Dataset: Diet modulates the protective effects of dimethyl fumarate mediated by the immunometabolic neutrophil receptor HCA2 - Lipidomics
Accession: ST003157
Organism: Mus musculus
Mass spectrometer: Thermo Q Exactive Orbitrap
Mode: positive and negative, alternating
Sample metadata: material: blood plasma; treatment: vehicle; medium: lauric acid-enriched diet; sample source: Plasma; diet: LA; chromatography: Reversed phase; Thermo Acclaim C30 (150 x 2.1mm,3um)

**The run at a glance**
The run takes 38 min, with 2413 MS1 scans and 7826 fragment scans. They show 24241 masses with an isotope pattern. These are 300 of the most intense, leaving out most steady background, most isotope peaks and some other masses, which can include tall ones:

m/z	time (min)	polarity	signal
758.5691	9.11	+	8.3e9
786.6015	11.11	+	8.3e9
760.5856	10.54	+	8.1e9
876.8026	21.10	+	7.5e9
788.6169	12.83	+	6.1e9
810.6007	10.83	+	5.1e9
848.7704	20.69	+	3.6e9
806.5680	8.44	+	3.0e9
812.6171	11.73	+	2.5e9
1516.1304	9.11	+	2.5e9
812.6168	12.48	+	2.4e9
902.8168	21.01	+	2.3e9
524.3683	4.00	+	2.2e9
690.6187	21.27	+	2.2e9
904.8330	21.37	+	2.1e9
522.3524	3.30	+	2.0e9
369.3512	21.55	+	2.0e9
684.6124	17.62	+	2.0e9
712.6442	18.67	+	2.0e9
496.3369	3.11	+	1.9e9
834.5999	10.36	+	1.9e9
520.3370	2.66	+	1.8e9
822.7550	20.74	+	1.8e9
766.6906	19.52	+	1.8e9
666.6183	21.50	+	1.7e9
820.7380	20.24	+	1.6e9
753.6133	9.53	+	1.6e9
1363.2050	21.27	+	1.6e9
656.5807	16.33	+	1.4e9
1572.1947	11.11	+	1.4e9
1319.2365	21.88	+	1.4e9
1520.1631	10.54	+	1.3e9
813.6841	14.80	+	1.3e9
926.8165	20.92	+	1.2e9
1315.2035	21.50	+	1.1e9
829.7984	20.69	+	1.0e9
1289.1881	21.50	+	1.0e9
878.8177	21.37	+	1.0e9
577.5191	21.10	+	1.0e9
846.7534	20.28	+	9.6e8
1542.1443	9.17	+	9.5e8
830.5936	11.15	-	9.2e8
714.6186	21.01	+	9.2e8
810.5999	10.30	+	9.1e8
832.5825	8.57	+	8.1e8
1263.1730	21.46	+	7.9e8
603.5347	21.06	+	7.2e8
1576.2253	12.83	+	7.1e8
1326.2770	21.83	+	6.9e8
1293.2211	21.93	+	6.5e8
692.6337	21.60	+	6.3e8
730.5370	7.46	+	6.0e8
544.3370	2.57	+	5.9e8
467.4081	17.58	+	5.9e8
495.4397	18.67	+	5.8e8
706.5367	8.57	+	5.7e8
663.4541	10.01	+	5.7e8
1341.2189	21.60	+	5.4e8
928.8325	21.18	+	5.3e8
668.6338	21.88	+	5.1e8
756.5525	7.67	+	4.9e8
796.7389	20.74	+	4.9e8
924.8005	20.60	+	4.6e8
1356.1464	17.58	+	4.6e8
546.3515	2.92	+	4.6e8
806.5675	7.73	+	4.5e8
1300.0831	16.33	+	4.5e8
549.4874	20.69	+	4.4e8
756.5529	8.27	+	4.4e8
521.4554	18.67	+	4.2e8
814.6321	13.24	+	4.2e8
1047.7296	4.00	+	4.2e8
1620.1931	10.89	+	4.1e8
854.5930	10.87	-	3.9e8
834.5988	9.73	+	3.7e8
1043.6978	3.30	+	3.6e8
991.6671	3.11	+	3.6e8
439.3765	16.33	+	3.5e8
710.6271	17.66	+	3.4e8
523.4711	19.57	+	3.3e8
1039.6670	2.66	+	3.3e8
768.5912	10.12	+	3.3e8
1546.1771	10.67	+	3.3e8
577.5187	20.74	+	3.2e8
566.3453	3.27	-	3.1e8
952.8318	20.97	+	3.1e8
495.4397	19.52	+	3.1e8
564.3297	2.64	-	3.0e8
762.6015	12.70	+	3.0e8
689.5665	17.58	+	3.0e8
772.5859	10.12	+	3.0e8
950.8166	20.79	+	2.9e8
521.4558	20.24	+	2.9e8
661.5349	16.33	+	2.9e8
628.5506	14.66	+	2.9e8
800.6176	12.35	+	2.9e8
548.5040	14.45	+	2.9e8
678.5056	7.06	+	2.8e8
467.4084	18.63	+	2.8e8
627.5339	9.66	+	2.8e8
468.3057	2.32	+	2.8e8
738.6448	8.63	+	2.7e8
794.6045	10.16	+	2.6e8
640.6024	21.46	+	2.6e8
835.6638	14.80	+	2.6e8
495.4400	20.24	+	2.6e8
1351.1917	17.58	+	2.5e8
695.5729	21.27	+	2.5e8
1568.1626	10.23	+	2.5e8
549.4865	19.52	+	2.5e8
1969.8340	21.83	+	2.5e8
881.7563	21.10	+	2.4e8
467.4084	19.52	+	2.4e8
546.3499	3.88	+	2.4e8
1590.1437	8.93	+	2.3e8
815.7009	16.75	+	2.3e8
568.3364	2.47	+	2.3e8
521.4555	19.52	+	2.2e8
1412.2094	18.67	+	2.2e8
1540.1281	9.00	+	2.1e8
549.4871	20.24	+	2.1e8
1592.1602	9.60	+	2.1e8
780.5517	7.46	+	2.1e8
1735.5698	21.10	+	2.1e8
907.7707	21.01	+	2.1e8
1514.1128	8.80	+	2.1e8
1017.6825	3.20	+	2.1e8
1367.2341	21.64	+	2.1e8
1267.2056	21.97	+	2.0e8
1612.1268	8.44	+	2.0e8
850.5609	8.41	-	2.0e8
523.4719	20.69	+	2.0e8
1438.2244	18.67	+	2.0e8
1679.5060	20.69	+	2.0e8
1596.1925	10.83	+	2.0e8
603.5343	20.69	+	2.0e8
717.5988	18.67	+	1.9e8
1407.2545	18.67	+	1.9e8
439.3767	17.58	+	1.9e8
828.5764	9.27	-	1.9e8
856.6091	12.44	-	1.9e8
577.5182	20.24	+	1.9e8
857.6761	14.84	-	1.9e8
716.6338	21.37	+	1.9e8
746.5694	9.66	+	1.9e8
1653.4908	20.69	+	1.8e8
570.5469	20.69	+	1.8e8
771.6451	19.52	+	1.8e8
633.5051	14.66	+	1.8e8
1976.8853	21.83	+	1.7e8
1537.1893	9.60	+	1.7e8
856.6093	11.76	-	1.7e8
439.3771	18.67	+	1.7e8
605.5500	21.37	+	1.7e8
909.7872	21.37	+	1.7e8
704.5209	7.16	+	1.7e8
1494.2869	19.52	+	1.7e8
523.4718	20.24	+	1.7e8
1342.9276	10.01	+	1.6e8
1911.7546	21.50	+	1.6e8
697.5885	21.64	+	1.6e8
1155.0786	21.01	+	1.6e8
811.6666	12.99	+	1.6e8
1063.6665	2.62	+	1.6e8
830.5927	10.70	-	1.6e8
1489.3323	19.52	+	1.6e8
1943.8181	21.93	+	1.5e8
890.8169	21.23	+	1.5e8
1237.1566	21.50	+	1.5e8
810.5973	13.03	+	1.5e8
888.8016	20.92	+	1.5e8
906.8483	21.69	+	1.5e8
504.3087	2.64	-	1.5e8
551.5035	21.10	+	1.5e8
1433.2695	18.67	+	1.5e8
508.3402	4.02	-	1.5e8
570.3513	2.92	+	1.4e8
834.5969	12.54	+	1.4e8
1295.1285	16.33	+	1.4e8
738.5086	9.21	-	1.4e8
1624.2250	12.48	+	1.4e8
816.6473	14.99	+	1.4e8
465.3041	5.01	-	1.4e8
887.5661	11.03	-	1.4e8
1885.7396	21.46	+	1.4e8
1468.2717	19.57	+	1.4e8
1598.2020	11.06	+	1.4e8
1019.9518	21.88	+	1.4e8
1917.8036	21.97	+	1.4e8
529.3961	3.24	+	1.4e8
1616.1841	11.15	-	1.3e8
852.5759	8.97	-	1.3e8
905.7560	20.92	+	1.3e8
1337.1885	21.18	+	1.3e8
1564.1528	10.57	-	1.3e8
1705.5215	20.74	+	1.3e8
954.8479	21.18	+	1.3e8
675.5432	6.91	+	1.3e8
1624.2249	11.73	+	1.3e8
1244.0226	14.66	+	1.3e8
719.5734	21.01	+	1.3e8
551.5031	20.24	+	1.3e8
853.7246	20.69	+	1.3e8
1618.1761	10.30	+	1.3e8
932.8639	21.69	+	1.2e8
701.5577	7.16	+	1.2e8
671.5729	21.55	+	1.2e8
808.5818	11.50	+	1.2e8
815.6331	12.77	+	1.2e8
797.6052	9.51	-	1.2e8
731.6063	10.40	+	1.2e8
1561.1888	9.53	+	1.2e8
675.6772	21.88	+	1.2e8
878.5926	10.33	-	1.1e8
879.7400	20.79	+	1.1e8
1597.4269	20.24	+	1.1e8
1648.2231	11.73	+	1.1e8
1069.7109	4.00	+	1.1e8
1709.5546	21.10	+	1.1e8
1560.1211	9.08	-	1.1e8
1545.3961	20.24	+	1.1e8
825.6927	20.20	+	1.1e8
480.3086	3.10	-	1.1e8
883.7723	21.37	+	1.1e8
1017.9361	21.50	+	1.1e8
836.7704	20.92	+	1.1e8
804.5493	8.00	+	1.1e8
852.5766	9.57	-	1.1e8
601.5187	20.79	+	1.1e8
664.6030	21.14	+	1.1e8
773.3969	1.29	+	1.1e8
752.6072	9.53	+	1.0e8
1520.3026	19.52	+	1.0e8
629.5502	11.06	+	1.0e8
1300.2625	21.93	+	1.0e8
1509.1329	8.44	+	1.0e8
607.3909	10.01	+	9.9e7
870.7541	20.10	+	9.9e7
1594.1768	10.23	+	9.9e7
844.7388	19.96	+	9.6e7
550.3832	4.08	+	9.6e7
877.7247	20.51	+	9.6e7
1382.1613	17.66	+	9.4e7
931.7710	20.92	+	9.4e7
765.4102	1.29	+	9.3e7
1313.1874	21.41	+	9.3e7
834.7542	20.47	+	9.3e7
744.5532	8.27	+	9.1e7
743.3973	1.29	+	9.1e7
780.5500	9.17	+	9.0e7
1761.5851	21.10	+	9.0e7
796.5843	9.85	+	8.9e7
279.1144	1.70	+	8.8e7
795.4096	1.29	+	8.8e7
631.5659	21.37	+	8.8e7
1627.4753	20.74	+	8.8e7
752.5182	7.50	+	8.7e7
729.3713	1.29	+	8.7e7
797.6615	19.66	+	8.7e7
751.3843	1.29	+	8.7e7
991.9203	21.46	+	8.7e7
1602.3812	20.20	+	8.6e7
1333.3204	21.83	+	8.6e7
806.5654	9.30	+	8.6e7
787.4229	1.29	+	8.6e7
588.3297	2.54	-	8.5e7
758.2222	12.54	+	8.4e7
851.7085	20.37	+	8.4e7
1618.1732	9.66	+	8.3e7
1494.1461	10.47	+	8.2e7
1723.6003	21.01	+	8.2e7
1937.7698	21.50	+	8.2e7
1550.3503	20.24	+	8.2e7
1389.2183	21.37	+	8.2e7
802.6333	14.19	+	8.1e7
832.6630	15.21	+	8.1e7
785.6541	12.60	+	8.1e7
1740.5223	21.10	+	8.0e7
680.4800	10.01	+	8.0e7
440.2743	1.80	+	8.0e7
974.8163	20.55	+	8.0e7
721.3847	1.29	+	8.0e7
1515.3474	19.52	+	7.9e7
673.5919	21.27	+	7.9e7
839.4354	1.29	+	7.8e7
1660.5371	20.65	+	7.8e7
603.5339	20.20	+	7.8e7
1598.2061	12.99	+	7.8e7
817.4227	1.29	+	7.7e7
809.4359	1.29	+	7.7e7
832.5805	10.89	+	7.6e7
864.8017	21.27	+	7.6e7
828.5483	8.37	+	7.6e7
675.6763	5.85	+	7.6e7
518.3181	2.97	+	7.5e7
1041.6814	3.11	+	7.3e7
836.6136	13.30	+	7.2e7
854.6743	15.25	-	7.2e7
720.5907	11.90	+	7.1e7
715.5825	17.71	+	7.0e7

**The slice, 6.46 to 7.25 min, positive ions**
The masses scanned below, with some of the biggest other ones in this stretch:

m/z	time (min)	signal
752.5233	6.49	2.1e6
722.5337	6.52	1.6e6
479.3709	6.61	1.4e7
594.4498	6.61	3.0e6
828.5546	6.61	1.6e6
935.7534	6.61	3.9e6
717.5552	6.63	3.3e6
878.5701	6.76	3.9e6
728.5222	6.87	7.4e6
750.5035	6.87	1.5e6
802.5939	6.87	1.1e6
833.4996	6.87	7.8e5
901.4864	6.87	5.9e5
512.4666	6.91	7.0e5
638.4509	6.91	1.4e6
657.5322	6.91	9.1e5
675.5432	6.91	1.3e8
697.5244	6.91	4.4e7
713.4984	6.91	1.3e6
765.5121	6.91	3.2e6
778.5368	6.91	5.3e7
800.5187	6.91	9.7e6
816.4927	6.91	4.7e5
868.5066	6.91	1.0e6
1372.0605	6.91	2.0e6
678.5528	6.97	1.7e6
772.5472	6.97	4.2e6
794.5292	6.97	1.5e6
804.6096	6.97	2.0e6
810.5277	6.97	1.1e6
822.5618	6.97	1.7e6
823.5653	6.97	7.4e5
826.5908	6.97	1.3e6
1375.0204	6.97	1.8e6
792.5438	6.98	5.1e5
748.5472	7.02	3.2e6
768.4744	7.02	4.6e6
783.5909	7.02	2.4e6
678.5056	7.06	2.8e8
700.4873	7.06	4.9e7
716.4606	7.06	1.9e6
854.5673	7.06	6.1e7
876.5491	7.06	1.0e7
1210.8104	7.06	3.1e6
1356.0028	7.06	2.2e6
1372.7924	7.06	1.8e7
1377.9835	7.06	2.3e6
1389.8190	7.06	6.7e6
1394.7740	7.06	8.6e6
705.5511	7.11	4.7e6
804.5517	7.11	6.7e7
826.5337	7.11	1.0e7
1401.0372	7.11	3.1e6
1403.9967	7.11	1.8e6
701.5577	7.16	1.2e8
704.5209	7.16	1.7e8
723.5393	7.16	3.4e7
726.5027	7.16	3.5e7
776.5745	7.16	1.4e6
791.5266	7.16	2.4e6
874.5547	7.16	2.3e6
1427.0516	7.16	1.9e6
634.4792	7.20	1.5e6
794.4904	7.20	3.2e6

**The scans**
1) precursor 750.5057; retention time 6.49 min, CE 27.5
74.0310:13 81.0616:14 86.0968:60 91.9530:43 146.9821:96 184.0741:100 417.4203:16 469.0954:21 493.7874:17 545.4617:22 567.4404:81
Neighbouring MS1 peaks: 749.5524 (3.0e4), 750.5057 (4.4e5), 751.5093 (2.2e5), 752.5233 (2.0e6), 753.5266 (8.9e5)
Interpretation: Best ion formula, uncertain: C40H74NNaO8P+. Estimated probability 0.79.
Annotated peaks: 146.9821 = C2H5NaO4P+; 86.0968 = C5H12N+

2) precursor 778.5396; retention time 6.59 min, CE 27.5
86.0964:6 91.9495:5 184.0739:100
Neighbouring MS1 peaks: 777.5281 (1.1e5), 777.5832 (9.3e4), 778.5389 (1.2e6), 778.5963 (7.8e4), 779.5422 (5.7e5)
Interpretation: phosphatidylcholine; PC 36:6; C44H76NO8P; [M+H]+.
Annotated peaks: 184.0739 = C5H15NO4P+; 86.0964 = C5H12N+

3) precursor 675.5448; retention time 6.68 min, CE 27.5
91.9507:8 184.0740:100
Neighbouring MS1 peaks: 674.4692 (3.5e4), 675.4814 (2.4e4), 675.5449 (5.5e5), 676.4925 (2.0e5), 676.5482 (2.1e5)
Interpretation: Likely formula C37H75N2O6P ([M+H]+, ion C37H76N2O6P+). Estimated probability 0.82.
Annotated peaks: 184.0740 = C5H15NO4P+

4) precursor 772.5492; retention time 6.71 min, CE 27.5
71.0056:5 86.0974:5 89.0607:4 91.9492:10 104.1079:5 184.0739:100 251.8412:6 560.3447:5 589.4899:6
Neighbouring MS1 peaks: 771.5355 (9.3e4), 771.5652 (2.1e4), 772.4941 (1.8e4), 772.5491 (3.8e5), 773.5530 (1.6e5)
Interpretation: Likely the lipid PC 34:3;O (C42H78NO9P, [M+H]+). This scan alone may not settle the call. Estimated probability 0.75.
Annotated peaks: 184.0739 = C5H15NO4P+; 104.1079 = C5H14NO+; 86.0974 = C5H12N+

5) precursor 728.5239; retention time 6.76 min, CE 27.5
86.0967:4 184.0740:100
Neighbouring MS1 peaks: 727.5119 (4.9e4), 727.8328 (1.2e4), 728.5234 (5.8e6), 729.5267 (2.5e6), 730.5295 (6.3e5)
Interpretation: Lipid PC 32:3 (C40H74NO8P, [M+H]+); chains and positions are not fixed. Estimated probability 0.97.
Annotated peaks: 184.0740 = C5H15NO4P+

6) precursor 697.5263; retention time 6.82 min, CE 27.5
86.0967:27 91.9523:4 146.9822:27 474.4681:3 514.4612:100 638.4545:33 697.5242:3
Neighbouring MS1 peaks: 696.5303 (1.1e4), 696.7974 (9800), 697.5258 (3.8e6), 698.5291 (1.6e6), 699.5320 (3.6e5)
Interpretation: Comes out with scan 3, and the two masses fit one molecule, C37H75N2O6P, as [M+H]+ there and [M+Na]+ here. Lipid SM 32:1;O2 (C37H75N2O6P, [M+Na]+); chains and positions are not fixed. Estimated probability 0.96.
Annotated peaks: 697.5242 = precursor; 638.4545 = C34H66NNaO6P+ (loss of C3H9N); 146.9822 = C2H5NaO4P+; 86.0967 = C5H12N+

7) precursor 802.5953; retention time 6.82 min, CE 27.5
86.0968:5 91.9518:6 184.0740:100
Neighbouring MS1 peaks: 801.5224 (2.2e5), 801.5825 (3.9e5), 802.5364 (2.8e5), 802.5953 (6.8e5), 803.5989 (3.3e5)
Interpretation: Lipid PC 36:2;O (C44H84NO9P, [M+H]+); chains and positions are not fixed. Estimated probability 0.91.
Annotated peaks: 184.0740 = C5H15NO4P+; 86.0968 = C5H12N+

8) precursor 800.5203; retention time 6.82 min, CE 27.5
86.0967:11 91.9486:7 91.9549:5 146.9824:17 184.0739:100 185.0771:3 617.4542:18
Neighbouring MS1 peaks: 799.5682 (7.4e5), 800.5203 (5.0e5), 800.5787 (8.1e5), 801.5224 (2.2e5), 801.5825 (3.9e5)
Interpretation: This mass peaks at the same time as that of scan 2, and together they fit one molecule, C44H76NO8P, as [M+H]+ there and [M+Na]+ here. That would make the ion C44H76NNaO8P+.
Annotated peaks: 146.9824 = C2H5NaO4P+; 86.0967 = C5H12N+

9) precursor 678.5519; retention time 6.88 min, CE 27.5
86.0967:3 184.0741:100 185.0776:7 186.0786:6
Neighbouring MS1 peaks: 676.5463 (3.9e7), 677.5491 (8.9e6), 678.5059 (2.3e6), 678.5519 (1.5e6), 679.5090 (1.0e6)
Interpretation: Candidate ion formulas, none certain: C36H77N3O6P+ 0.17. The spectrum may be mixed.

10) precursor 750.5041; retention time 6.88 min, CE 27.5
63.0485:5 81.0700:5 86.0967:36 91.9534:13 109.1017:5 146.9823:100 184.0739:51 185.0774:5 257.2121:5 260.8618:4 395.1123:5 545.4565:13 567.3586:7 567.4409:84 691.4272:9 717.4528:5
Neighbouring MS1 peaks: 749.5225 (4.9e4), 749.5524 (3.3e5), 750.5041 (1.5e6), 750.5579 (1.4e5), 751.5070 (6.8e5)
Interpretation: Elutes with scan 5, and together they fit one molecule, C40H74NO8P, as [M+H]+ there and [M+Na]+ here. The ion is then C40H74NNaO8P+.
Annotated peaks: 691.4272 = C37H65NaO8P+ (loss of C3H9N); 257.2121 = C15H29O3+; 146.9823 = C2H5NaO4P+; 109.1017 = C8H13+; 86.0967 = C5H12N+; 81.0700 = C6H9+

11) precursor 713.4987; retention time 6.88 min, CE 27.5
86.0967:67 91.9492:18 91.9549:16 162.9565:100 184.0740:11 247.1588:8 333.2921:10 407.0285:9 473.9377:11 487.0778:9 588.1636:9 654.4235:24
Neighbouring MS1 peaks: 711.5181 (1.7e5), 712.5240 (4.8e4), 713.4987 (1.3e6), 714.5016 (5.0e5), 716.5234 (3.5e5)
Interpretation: Elutes with scan 6, and together they fit one molecule, C37H75N2O6P, as [M+Na]+ there and [M+K]+ here. Likely the lipid SM 32:1;O2 (C37H75N2O6P, [M+K]+). This ion alone may not settle the call. Estimated probability 0.82.
Annotated peaks: 654.4235 = C34H66KNO6P+ (loss of C3H9N); 162.9565 = C2H5KO4P+; 86.0967 = C5H12N+

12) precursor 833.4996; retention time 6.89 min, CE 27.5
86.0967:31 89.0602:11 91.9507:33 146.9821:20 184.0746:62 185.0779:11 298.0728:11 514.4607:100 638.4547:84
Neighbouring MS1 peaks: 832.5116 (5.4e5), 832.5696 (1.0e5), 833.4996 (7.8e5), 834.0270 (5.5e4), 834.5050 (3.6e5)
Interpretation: Fragments with one fitting formula: 89.0602 C4H9O2+, 86.0967 C5H12N+.

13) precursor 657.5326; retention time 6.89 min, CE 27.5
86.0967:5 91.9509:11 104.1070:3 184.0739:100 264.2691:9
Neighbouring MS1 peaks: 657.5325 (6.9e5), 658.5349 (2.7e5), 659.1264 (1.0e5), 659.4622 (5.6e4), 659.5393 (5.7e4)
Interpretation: Likely formula C37H75N2O6P ([M+H-H2O]+, ion C37H74N2O5P+). Estimated probability 0.93.
Annotated peaks: 264.2691 = C18H34N+; 184.0739 = C5H15NO4P+; 86.0967 = C5H12N+

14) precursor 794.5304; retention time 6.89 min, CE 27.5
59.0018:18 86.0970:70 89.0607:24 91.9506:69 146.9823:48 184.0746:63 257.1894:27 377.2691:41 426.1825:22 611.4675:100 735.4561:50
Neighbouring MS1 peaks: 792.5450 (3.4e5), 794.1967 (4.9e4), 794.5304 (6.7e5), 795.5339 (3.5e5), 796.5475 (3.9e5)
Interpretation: Elutes with scan 4, and the two masses fit one molecule, C42H78NO9P, as [M+H]+ there and [M+Na]+ here. Tentatively the lipid PC 34:3;O (C42H78NO9P, [M+Na]+). Estimated probability 0.65.
Annotated peaks: 735.4561 = C39H69NaO9P+ (loss of C3H9N); 146.9823 = C2H5NaO4P+; 86.0970 = C5H12N+

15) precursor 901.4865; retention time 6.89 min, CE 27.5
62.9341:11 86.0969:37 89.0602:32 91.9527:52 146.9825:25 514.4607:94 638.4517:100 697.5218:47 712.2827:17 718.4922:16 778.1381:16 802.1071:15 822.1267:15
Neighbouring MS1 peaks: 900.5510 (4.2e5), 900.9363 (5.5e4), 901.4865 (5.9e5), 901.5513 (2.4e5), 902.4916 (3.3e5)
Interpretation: Fragments with one fitting formula: 89.0602 C4H9O2+, 86.0969 C5H12N+. Often a marker: 89.0602 (polyethylene glycol unit), 86.0969 (leucine or isoleucine immonium); isomers are possible.

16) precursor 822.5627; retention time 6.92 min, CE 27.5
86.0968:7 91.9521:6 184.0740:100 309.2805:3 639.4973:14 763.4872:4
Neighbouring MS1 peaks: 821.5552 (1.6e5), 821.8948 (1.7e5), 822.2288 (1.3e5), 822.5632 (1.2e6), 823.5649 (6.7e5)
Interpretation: Best ion formula, uncertain: C44H82NNaO9P+. This ion alone may not settle the call. Estimated probability 0.85.
Annotated peaks: 763.4872 = C41H73NaO9P+ (loss of C3H9N); 86.0968 = C5H12N+

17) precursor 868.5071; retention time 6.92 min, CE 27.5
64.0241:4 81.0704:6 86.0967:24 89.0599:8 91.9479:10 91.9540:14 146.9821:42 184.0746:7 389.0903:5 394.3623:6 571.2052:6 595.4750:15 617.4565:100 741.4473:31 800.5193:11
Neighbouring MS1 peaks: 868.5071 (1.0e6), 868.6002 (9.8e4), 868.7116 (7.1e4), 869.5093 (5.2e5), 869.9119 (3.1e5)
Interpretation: Fragments with one fitting formula: 89.0599 C4H9O2+, 86.0967 C5H12N+, 81.0704 C6H9+.

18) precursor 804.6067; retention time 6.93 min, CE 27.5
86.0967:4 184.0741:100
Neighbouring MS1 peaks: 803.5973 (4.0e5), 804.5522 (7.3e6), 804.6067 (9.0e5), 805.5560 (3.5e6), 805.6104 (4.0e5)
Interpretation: Likely formula C44H86NO9P ([M+H]+, ion C44H87NO9P+). Estimated probability 0.74. Likely class: Glycerophospholipids. The spectrum may be mixed.
Annotated peaks: 184.0741 = C5H15NO4P+; 86.0967 = C5H12N+

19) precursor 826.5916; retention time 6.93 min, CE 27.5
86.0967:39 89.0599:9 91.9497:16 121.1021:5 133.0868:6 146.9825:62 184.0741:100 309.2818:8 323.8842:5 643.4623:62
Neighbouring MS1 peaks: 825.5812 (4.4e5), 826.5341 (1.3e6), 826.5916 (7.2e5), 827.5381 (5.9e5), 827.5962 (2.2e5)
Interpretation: Elutes with scan 18, and together they fit one molecule, C44H86NO9P, as [M+H]+ there and [M+Na]+ here. From this scan alone: Likely the lipid PC 38:4;O (C46H84NO9P, [M+H]+). This scan alone may not settle the call. Estimated probability 0.71. The spectrum may be mixed.
Annotated peaks: 309.2818 = C20H37O2+; 184.0741 = C5H15NO4P+; 121.1021 = C9H13+; 86.0967 = C5H12N+

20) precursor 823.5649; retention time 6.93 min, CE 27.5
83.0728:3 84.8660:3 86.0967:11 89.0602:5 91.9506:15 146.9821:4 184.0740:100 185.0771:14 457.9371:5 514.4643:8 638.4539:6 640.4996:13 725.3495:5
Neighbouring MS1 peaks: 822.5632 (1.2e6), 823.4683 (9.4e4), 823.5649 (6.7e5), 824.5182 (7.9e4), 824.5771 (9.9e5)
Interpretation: Fragments with one fitting formula: 89.0602 C4H9O2+, 86.0967 C5H12N+.

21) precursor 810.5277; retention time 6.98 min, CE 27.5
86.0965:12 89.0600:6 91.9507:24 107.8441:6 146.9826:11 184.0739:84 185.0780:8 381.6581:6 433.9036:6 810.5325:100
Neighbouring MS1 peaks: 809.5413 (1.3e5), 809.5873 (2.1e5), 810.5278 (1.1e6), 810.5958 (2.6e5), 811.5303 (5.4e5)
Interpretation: Fragments with one fitting formula: 89.0600 C4H9O2+, 86.0965 C5H12N+.

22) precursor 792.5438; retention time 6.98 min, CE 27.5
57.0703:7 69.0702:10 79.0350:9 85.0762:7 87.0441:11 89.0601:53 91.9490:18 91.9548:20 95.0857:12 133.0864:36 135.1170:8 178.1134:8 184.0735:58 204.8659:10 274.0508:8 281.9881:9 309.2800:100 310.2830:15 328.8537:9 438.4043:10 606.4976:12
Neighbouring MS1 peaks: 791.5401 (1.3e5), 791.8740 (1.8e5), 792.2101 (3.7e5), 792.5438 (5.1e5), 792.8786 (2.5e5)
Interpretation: Fragments with one fitting formula: 95.0857 C7H11+, 89.0601 C4H9O2+, 87.0441 C4H7O2+, 85.0762 C4H9N2+, 69.0702 C5H9+, 57.0703 C4H9+. Often a marker: 89.0601 (polyethylene glycol unit); isomers are possible. The spectrum may be mixed.

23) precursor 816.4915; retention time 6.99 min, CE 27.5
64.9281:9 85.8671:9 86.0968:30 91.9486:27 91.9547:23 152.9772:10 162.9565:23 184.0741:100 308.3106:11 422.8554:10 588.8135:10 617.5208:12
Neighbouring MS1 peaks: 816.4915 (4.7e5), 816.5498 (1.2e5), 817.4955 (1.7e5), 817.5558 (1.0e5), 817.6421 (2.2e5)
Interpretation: This mass peaks at the same time as that of scan 2, and the two masses fit one molecule, C44H76NO8P, as [M+H]+ there and [M+K]+ here. Likely the lipid PC 36:6 (C44H76NO8P, [M+K]+). This ion alone may not settle the call. Estimated probability 0.86.
Annotated peaks: 162.9565 = C2H5KO4P+; 86.0968 = C5H12N+

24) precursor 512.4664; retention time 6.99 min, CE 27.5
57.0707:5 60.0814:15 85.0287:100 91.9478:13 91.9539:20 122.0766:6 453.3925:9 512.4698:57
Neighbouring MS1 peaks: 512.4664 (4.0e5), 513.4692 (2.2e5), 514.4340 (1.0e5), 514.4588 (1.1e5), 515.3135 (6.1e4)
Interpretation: Fragments are those of a acylcarnitine. Mass fits CAR 24:0, C31H61NO4, as [M+H]+.
Annotated peaks: 512.4698 = precursor; 453.3925 = C28H53O4+ (loss of C3H9N); 85.0287 = C4H5O2+; 60.0814 = C3H10N+; 57.0707 = C4H9+

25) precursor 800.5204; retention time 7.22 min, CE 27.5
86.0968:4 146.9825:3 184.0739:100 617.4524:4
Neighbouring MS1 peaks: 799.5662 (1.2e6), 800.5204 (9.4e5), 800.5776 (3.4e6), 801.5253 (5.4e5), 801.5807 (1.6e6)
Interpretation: This mass peaks at the same time as that of scan 2, and the two masses fit one molecule, C44H76NO8P, as [M+H]+ there and [M+Na]+ here. Going by this scan only: Likely formula C46H74NO8P ([M+H]+, ion C46H75NO8P+). Estimated probability 0.96.
Annotated peaks: 184.0739 = C5H15NO4P+; 86.0968 = C5H12N+

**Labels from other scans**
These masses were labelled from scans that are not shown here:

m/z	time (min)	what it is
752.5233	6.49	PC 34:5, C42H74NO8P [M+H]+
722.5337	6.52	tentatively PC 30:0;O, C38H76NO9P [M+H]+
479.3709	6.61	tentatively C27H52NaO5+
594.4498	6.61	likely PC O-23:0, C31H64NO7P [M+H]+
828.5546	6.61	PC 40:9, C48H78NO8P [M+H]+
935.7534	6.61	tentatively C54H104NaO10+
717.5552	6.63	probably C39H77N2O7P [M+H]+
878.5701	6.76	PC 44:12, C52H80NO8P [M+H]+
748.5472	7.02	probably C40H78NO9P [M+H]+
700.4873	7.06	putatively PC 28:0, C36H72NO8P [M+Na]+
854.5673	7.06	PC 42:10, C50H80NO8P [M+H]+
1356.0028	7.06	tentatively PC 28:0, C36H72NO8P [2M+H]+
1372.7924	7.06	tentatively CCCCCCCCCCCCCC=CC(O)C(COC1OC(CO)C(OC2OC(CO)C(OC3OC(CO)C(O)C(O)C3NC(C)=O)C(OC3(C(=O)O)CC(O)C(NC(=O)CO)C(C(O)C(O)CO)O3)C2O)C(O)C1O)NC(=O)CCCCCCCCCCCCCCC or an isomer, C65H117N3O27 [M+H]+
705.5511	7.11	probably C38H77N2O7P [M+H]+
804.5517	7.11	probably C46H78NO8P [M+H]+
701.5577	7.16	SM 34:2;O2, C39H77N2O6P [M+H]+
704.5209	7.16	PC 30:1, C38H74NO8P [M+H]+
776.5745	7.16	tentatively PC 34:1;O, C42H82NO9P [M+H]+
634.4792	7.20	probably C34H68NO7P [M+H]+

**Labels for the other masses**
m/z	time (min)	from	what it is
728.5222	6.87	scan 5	PC 32:3, C40H74NO8P [M+H]+
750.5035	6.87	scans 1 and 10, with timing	probably [M+Na]+ of the molecule that gives 728.5222 (PC 32:3)
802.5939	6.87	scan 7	PC 36:2;O, C44H84NO9P [M+H]+
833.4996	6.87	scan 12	unlabelled
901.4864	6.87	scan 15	unlabelled
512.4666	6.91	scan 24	CAR 24:0, C31H61NO4 [M+H]+
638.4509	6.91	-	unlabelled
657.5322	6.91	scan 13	probably C37H75N2O6P [M+H-H2O]+
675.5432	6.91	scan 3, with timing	probably [M+H]+ of the molecule that gives 697.5244 (SM 32:1;O2)
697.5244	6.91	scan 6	SM 32:1;O2, C37H75N2O6P [M+Na]+
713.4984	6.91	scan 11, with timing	probably [M+K]+ of the molecule that gives 697.5244 (SM 32:1;O2)
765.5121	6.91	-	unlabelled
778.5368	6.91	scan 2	PC 36:6, C44H76NO8P [M+H]+
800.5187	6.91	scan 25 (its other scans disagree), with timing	probably C46H74NO8P [M+H]+, though it may just be [M+Na]+ of the molecule that gives 778.5368 (PC 36:6)
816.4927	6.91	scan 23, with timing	probably [M+K]+ of the molecule that gives 778.5368 (PC 36:6)
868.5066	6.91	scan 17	unlabelled
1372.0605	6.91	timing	probably [2M+Na]+ of the molecule that gives 697.5244 (SM 32:1;O2)
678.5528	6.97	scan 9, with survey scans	probably an isotope peak of 675.5432
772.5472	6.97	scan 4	likely PC 34:3;O, C42H78NO9P [M+H]+
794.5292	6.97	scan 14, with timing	probably [M+Na]+ of the molecule that gives 772.5472 (likely PC 34:3;O)
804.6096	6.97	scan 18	probably C44H86NO9P [M+H]+ (the spectrum may be mixed)
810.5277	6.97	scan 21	unlabelled
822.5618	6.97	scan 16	tentatively C44H82NNaO9P+
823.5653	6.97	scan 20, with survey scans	probably an isotope peak of 822.5618
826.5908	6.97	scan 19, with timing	likely PC 38:4;O, C46H84NO9P [M+H]+ (the spectrum may be mixed), though it may just be [M+Na]+ of the molecule that gives 804.6096 (C44H86NO9P)
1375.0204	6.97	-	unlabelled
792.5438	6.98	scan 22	unlabelled
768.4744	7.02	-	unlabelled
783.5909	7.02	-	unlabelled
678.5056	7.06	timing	probably [M+H]+ of the molecule that gives 700.4873 (putatively PC 28:0)
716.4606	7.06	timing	probably [M+K]+ of the molecule that gives 700.4873 (putatively PC 28:0)
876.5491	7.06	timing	probably [M+Na]+ of the molecule that gives 854.5673 (PC 42:10)
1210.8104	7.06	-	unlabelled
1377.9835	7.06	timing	probably [2M+Na]+ of the molecule that gives 700.4873 (putatively PC 28:0)
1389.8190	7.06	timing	probably [M+NH4]+ of the molecule that gives 1372.7924 (C65H117N3O27)
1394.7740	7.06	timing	probably [M+Na]+ of the molecule that gives 1372.7924 (C65H117N3O27)
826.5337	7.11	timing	probably [M+Na]+ of the molecule that gives 804.5517 (C46H78NO8P)
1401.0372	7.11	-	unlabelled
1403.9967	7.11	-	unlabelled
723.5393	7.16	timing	probably [M+Na]+ of the molecule that gives 701.5577 (SM 34:2;O2)
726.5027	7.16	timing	probably [M+Na]+ of the molecule that gives 704.5209 (PC 30:1)
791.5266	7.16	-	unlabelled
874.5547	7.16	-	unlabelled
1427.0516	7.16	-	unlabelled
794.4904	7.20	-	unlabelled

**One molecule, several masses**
- At 6.87 min, 2 masses probably come from one molecule, PC 32:3 (C40H74NO8P): 728.5222 [M+H]+ and 750.5035 [M+Na]+.
- At 6.91 min, 2 masses probably come from one molecule, PC 36:6 (C44H76NO8P): 778.5368 [M+H]+ and 816.4927 [M+K]+.
- At 6.91 min, 4 masses probably come from one molecule, SM 32:1;O2 (C37H75N2O6P): 697.5244 [M+Na]+, 675.5432 [M+H]+, 713.4984 [M+K]+ and 1372.0605 [2M+Na]+.
- At 6.97 min, 2 masses probably come from one molecule, likely PC 34:3;O (C42H78NO9P): 772.5472 [M+H]+ and 794.5292 [M+Na]+.
- At 7.06 min, 2 masses probably come from one molecule, PC 42:10 (C50H80NO8P): 854.5673 [M+H]+ and 876.5491 [M+Na]+.
- At 7.06 min, 4 masses probably come from one molecule, putatively PC 28:0 (C36H72NO8P): 700.4873 [M+Na]+, 678.5056 [M+H]+, 716.4606 [M+K]+ and 1377.9835 [2M+Na]+.
- At 7.06 min, 3 masses probably come from one molecule, tentatively CCCCCCCCCCCCCC=CC(O)C(COC1OC(CO)C(OC2OC(CO)C(OC3OC(CO)C(O)C(O)C3NC(C)=O)C(OC3(C(=O)O)CC(O)C(NC(=O)CO)C(C(O)C(O)CO)O3)C2O)C(O)C1O)NC(=O)CCCCCCCCCCCCCCC or an isomer (C65H117N3O27): 1372.7924 [M+H]+, 1394.7740 [M+Na]+ and 1389.8190 [M+NH4]+.
- At 7.11 min, 2 masses probably come from one molecule, C46H78NO8P: 804.5517 [M+H]+ and 826.5337 [M+Na]+.
- At 7.16 min, 2 masses probably come from one molecule, PC 30:1 (C38H74NO8P): 704.5209 [M+H]+ and 726.5027 [M+Na]+.
- At 7.16 min, 2 masses probably come from one molecule, SM 34:2;O2 (C39H77N2O6P): 701.5577 [M+H]+ and 723.5393 [M+Na]+.